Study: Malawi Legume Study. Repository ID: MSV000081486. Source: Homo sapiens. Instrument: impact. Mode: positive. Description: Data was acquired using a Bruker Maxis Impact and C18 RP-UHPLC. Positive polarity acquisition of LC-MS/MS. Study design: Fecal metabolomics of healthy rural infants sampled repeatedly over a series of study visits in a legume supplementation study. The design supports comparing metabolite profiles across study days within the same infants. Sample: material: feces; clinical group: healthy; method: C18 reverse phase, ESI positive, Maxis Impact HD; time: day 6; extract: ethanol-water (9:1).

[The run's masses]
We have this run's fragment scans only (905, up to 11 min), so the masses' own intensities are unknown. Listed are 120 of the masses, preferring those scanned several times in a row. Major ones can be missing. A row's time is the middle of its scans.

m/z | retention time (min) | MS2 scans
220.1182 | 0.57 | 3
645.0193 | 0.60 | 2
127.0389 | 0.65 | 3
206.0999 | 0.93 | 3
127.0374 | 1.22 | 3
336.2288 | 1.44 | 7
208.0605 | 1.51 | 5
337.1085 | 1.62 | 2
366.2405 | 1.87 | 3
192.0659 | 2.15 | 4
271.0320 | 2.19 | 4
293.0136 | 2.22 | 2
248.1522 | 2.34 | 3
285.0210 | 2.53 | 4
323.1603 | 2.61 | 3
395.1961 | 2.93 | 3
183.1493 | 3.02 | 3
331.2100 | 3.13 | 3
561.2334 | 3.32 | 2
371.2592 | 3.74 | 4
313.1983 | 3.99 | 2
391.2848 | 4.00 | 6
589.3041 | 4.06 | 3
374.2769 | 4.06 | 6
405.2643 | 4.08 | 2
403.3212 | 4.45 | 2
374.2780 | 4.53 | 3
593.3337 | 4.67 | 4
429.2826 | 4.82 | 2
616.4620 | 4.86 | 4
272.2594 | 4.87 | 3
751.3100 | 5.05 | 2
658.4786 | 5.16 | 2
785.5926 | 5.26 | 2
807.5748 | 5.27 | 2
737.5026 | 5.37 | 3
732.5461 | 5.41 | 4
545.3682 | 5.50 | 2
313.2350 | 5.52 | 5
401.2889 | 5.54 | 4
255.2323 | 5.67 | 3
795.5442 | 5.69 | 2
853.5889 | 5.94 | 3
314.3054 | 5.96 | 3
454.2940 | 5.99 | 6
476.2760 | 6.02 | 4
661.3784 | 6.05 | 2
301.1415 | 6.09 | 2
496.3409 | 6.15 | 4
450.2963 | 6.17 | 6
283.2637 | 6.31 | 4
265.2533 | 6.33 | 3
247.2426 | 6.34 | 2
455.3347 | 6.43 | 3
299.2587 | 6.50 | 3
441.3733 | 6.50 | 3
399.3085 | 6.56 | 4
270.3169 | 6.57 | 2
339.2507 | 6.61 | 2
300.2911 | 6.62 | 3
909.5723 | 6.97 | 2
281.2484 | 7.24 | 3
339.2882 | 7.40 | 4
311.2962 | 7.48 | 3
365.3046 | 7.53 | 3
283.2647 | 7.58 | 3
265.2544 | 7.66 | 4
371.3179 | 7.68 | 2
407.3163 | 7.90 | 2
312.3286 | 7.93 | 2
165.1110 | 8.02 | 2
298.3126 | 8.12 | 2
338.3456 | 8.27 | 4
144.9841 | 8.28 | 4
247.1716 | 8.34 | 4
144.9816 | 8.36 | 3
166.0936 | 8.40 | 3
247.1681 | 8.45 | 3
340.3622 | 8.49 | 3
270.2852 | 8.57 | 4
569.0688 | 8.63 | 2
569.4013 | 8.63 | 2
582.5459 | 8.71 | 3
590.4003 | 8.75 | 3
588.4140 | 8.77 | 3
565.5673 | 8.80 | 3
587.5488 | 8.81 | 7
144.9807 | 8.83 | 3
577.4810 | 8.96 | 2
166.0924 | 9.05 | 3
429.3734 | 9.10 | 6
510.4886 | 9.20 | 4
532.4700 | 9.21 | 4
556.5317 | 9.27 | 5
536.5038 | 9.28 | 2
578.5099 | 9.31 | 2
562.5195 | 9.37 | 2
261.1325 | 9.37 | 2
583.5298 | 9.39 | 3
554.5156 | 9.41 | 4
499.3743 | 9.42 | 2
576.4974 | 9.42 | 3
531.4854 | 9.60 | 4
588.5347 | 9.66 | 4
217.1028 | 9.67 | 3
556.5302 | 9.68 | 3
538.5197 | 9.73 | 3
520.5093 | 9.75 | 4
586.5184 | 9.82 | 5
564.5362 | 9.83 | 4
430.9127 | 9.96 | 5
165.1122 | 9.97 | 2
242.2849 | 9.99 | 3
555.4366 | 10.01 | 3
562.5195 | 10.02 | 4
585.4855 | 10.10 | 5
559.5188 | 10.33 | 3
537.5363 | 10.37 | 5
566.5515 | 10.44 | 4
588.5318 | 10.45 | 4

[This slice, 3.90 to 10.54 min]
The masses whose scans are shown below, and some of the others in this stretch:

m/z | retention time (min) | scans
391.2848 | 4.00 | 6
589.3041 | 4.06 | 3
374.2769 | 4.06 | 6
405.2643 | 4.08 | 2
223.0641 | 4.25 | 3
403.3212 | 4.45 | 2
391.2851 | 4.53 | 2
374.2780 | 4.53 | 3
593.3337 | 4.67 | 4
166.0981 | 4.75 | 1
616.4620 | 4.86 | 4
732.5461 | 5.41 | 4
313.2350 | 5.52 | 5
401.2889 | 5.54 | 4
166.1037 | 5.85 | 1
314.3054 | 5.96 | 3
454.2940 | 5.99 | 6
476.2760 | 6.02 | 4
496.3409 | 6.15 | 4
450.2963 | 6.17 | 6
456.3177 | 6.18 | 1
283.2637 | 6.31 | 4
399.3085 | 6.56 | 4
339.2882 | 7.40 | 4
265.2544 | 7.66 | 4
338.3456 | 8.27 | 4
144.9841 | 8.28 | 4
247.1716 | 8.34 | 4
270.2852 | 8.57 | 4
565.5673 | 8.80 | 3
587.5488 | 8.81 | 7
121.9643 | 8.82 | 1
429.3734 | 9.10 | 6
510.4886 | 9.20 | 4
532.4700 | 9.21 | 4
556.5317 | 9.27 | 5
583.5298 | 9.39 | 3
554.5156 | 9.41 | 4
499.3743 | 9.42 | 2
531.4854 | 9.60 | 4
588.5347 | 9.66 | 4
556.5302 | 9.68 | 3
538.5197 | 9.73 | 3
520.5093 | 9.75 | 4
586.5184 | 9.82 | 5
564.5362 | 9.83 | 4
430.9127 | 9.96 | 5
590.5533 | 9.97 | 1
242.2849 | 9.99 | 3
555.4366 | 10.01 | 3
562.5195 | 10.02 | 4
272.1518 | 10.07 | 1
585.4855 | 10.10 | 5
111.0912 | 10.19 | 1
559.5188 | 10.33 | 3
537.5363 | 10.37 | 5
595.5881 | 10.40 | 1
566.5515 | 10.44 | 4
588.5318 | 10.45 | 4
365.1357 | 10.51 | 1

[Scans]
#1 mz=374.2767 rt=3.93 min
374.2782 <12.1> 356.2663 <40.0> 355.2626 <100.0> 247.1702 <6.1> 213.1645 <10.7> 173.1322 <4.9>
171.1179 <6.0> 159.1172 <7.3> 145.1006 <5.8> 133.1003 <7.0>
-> Low-mass fragments fit 159.1172 C12H15+, 145.1006 C11H13+, 133.1003 C10H13+.

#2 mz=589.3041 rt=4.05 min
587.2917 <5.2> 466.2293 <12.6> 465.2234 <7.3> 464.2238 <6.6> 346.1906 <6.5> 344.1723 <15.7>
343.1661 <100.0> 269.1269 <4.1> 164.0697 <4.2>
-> [M+H]+ of C33H40N4O6; best candidate, uncertain: C=CC1=C(C)C(CC2=NC(=Cc3[nH]c(CC4NC(=O)C(C)=C4CC)c(C)c3CCC(=O)O)C(CCC(=O)O)=C2C)NC1=O.
Chance of each structure for C33H40N4O6 [M+H]+: C=CC1=C(C)C(CC2=NC(=Cc3[nH]c(CC4NC(=O)C(C)=C4CC)c(C)c3CCC(=O)O)C(CCC(=O)O)=C2C)NC1=O: 50%; something else: 50%
Peak assignments: 164.0697 C9H10NO2+; 269.1269 C16H17N2O2+; 343.1661 C19H23N2O4+; 346.1906 C22H24N3O+; 464.2238 C31H30NO3+

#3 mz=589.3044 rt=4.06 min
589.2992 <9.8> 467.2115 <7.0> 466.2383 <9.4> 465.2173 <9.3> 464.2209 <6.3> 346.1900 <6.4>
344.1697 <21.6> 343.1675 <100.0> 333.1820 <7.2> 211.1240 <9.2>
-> [M+H]+ of C33H40N4O6; best candidate, uncertain: C=CC1=C(C)C(CC2=NC(=Cc3[nH]c(CC4NC(=O)C(C)=C4CC)c(C)c3CCC(=O)O)C(CCC(=O)O)=C2C)NC1=O. Likely class: Tetrapyrroles and derivatives. A better scan would help confirm this.
Chance of each structure for C33H40N4O6 [M+H]+: C=CC1=C(C)C(CC2=NC(=Cc3[nH]c(CC4NC(=O)C(C)=C4CC)c(C)c3CCC(=O)O)C(CCC(=O)O)=C2C)NC1=O: 58%; something else: 42%
Peak assignments: 211.1240 C14H15N2+; 333.1820 C18H25N2O4+; 346.1900 C22H24N3O+; 464.2209 C31H30NO3+; 465.2173 C30H29N2O3+; 466.2383 C31H32NO3+; 589.2992 precursor

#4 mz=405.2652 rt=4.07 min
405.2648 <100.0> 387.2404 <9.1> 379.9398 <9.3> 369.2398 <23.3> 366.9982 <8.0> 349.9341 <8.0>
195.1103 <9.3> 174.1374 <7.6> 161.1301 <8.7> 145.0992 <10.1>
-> The ion is C24H37O5+. A better scan would help confirm this.

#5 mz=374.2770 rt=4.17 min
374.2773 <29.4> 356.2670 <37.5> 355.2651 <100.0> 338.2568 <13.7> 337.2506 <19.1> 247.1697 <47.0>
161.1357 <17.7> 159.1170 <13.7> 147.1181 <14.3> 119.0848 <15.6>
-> Low-mass fragments fit 159.1170 C12H15+, 119.0848 C9H11+.

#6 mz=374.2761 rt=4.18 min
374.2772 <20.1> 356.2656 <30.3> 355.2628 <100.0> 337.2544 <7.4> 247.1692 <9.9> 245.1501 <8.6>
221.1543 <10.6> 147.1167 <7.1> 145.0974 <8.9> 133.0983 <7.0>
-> Low-mass fragments fit 147.1167 C11H15+.

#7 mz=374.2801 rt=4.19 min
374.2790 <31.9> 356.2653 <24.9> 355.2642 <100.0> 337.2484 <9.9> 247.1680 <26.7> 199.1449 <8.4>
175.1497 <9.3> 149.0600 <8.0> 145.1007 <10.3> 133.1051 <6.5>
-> Low-mass fragments fit 145.1007 C11H13+.

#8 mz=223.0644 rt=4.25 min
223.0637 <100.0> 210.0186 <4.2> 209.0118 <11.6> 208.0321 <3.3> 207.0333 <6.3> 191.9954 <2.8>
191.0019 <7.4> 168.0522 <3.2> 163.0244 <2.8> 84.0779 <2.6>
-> Ion formula probably C9H19S3+.

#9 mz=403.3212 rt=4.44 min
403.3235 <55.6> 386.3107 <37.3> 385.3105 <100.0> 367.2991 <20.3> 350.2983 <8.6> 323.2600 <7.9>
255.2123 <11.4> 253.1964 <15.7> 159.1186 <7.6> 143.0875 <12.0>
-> Losses from the precursor: H2O to 385.3105, 2 H2O to 367.2991.

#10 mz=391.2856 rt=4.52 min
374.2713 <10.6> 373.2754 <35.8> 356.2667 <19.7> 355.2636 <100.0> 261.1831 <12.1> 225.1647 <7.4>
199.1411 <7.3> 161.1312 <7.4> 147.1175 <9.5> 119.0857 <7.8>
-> Likely cholic acid, CC(CCC(=O)O)C1CCC2C3C(O)CC4CC(O)CCC4(C)C3CC(O)C12C or a close isomer (C24H40O5, [M+H-H2O]+).
Chance of each structure: cholic acid, CC(CCC(=O)O)C1CCC2C3C(O)CC4CC(O)CCC4(C)C3CC(O)C12C as [M+H-H2O]+: 35%; CC(CCC(=O)O)C1CCC2C3CCC4CC(O)CCC4(C)C34OC4CC12C as [M+H]+: 4%; 3beta-Hydroxy-11-oxo-5beta-cholan-24-oic Acid, CC(CCC(=O)O)C1CCC2C3CCC4CC(O)CCC4(C)C3C(=O)CC12C as [M+H]+: 4%; CC(CCC(=O)O)C1CCC2C3C(O)CC4CC(O)CCC4(C)C3C(O)CC12C as [M+H-H2O]+: 4%; 3alpha,12alpha,15alpha-Trihydroxy-5beta-cholan-24-oic Acid, CC(CCC(=O)O)C1CC(O)C2C3CCC4CC(O)CCC4(C)C3CC(O)C12C as [M+H-H2O]+: 4%; something else: 49%
Peak assignments: 119.0857 C9H11+; 147.1175 C11H15+; 261.1831 C17H25O2+; 355.2636 C24H35O2+ (loss of 2 H2O); 373.2754 C24H37O3+ (loss of H2O)

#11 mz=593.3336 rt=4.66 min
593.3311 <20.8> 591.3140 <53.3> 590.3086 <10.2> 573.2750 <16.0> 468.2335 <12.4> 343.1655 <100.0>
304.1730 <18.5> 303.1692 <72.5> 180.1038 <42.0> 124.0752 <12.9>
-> Ion C33H45N4O6+, likely [M+H]+ of C33H44N4O6; structure open.
Chance of each structure for C33H44N4O6 [M+H]+: Urobilinogen, CCC1=C(C)C(Cc2[nH]c(Cc3[nH]c(CC4NC(=O)C(C)=C4CC)c(C)c3CCC(=O)O)c(CCC(=O)O)c2C)NC1=O: 46%; CCC1=C(C)C(Cc2[nH]c(Cc3[nH]c(CC4NC(=O)C(CC)=C4C)c(C)c3CCC(=O)O)c(CCC(=O)O)c2C)NC1=O: 5%; CCC1=C(C)C(Cc2[nH]c(Cc3[nH]c(C=C4NC(=O)C(C)C4CC)c(C)c3CCC(=O)O)c(CCC(=O)O)c2C)NC1=O: 3%; something else: 46%
Peak assignments: 124.0752 C7H10NO+; 303.1692 C17H23N2O3+; 343.1655 C19H23N2O4+; 468.2335 C25H32N4O5+•; 593.3311 precursor

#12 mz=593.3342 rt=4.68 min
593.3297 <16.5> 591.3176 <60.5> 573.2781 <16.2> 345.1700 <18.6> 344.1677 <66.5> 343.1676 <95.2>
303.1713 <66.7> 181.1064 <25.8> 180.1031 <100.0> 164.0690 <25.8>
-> The ion is C33H45N4O6+.
Peak assignments: 164.0690 C7H8N4O+•; 303.1713 C17H23N2O3+; 344.1677 C14H24N4O6+•; 593.3297 precursor

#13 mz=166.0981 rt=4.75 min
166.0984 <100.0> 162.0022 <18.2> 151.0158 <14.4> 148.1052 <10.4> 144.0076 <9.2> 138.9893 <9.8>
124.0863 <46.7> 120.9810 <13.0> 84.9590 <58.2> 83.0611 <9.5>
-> The ion is C8H12N3O+. A better scan would help confirm this.

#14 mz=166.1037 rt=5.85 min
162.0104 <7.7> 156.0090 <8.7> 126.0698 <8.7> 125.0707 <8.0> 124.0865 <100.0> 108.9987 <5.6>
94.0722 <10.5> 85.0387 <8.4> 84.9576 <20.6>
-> Unknown.

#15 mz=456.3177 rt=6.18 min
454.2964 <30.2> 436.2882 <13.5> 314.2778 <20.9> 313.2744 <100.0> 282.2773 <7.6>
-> Ion C21H46NO9+, likely [M+NH4]+ of C21H42O9; structure open. A better scan would help confirm this.
Peak assignments: 282.2773 C18H36NO+; 313.2744 C19H37O3+

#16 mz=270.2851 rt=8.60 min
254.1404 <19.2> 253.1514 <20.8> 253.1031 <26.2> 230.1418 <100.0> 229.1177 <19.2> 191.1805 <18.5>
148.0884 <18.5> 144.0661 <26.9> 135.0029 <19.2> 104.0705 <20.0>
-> Unassigned.

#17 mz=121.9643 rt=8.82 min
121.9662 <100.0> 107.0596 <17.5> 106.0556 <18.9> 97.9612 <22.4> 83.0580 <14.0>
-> Reads as inorganic or metal-containing ion. A better scan would help confirm this.

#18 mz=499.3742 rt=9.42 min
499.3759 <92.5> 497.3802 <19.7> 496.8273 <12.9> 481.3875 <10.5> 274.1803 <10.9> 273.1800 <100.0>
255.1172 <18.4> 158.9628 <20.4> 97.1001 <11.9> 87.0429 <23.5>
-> Low-mass fragments fit 97.1001 C7H13+. Ranked ion formulas (unconfirmed): C27H51N2O6+ 0.12.

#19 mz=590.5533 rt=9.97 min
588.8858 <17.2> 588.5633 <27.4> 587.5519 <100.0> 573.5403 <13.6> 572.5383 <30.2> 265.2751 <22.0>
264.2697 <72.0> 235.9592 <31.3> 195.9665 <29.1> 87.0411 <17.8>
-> Ion formula probably C38H72NO3+. A better scan would help confirm this. Some main peaks are unassigned, so the spectrum may be mixed.

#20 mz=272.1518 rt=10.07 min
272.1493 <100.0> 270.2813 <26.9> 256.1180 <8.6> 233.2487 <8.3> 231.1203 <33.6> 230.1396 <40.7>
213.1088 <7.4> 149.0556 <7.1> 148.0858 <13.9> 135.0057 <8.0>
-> Losses from the precursor: C2H2O to 230.1396.

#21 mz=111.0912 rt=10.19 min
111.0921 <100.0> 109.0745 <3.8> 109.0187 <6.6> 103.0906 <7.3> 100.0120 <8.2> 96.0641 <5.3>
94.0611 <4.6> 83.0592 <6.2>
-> The ion is C6H11N2+. A better scan would help confirm this.

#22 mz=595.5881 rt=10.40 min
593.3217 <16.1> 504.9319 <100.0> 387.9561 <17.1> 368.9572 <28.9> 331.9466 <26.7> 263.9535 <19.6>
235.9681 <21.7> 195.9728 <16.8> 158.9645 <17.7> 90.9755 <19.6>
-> Reads as inorganic or metal-containing ion.

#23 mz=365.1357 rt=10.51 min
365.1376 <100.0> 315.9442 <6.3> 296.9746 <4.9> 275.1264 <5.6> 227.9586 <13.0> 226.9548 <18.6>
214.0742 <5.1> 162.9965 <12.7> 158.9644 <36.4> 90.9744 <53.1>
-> Unknown.

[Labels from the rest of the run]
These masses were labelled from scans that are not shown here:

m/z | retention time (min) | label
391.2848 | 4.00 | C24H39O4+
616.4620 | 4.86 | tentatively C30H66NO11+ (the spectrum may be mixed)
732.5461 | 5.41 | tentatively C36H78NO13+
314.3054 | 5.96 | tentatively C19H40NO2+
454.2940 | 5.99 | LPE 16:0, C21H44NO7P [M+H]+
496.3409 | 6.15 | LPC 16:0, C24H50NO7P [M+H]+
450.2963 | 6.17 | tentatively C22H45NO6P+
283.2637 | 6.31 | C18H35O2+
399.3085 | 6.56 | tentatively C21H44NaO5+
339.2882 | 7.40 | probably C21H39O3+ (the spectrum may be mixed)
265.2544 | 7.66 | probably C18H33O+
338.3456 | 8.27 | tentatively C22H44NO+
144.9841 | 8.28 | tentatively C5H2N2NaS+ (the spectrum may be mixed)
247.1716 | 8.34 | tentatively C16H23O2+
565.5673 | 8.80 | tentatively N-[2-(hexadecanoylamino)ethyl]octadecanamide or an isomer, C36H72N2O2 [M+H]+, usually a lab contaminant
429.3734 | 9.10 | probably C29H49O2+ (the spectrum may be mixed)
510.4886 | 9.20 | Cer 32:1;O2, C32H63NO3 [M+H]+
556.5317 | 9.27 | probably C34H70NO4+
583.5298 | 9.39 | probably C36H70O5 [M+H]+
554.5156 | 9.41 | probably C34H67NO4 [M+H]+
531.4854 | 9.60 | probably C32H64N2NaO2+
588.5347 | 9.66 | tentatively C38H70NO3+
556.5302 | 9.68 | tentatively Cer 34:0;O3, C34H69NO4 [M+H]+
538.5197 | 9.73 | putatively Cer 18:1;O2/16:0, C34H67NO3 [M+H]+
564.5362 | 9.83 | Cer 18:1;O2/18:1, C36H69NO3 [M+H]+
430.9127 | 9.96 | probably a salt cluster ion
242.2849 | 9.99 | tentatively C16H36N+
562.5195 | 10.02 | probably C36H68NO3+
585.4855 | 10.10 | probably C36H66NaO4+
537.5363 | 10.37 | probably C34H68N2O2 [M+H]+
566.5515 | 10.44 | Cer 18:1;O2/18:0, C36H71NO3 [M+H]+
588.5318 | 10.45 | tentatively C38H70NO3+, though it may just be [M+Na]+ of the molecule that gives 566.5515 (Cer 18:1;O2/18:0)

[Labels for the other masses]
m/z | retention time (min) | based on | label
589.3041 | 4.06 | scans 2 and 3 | tentatively C=CC1=C(C)C(CC2=NC(=Cc3[nH]c(CC4NC(=O)C(C)=C4CC)c(C)c3CCC(=O)O)C(CCC(=O)O)=C2C)NC1=O, C33H40N4O6 [M+H]+
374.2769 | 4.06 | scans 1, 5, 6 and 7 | unknown
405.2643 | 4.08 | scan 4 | probably C24H37O5+
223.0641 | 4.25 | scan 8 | tentatively C9H19S3+
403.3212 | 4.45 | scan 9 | unknown
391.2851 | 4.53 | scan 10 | likely cholic acid or an isomer, C24H40O5 [M+H-H2O]+
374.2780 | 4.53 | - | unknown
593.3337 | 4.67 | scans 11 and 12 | probably C33H44N4O6 [M+H]+
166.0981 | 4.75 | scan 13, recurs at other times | probably C8H12N3O+ (perhaps background, or a peak's tail)
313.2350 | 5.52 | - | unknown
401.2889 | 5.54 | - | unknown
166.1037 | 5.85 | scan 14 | unknown
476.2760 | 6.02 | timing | probably [M+Na]+ of the molecule that gives 454.2940 (LPE 16:0)
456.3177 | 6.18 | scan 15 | probably C21H42O9 [M+NH4]+
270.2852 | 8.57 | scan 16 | unknown
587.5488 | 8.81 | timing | probably [M+Na]+ of the molecule that gives 565.5673 (tentatively N-[2-(hexadecanoylamino)ethyl]octadecanamide or an isomer), usually a lab contaminant
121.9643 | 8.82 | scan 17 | probably an inorganic or metal-containing ion
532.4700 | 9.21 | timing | probably [M+Na]+ of the molecule that gives 510.4886 (Cer 32:1;O2)
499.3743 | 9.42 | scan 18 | unknown
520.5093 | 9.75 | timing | probably [M+H-H2O]+ of the molecule that gives 538.5197 (putatively Cer 18:1;O2/16:0)
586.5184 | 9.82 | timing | probably [M+Na]+ of the molecule that gives 564.5362 (Cer 18:1;O2/18:1)
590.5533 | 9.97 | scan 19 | tentatively C38H72NO3+ (the spectrum may be mixed)
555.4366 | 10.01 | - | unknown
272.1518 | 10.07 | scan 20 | unknown
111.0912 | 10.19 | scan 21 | probably C6H11N2+
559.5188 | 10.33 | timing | probably [M+Na]+ of the molecule that gives 537.5363 (C34H68N2O2)
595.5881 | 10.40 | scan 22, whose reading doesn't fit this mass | unknown
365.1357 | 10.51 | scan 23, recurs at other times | unknown (perhaps background, or a peak's tail)

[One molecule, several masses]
- At 5.99 min, 2 masses probably come from one molecule, LPE 16:0 (C21H44NO7P): 454.2940 [M+H]+ and 476.2760 [M+Na]+.
- At 8.80 min, 2 masses probably come from one molecule, tentatively N-[2-(hexadecanoylamino)ethyl]octadecanamide or an isomer (C36H72N2O2), usually a lab contaminant: 565.5673 [M+H]+ and 587.5488 [M+Na]+.
- At 9.20 min, 2 masses probably come from one molecule, Cer 32:1;O2 (C32H63NO3): 510.4886 [M+H]+ and 532.4700 [M+Na]+.
- At 9.73 min, 2 masses probably come from one molecule, putatively Cer 18:1;O2/16:0 (C34H67NO3): 538.5197 [M+H]+ and 520.5093 [M+H-H2O]+.
- At 9.83 min, 2 masses probably come from one molecule, Cer 18:1;O2/18:1 (C36H69NO3): 564.5362 [M+H]+ and 586.5184 [M+Na]+.
- At 10.37 min, 2 masses probably come from one molecule, C34H68N2O2: 537.5363 [M+H]+ and 559.5188 [M+Na]+.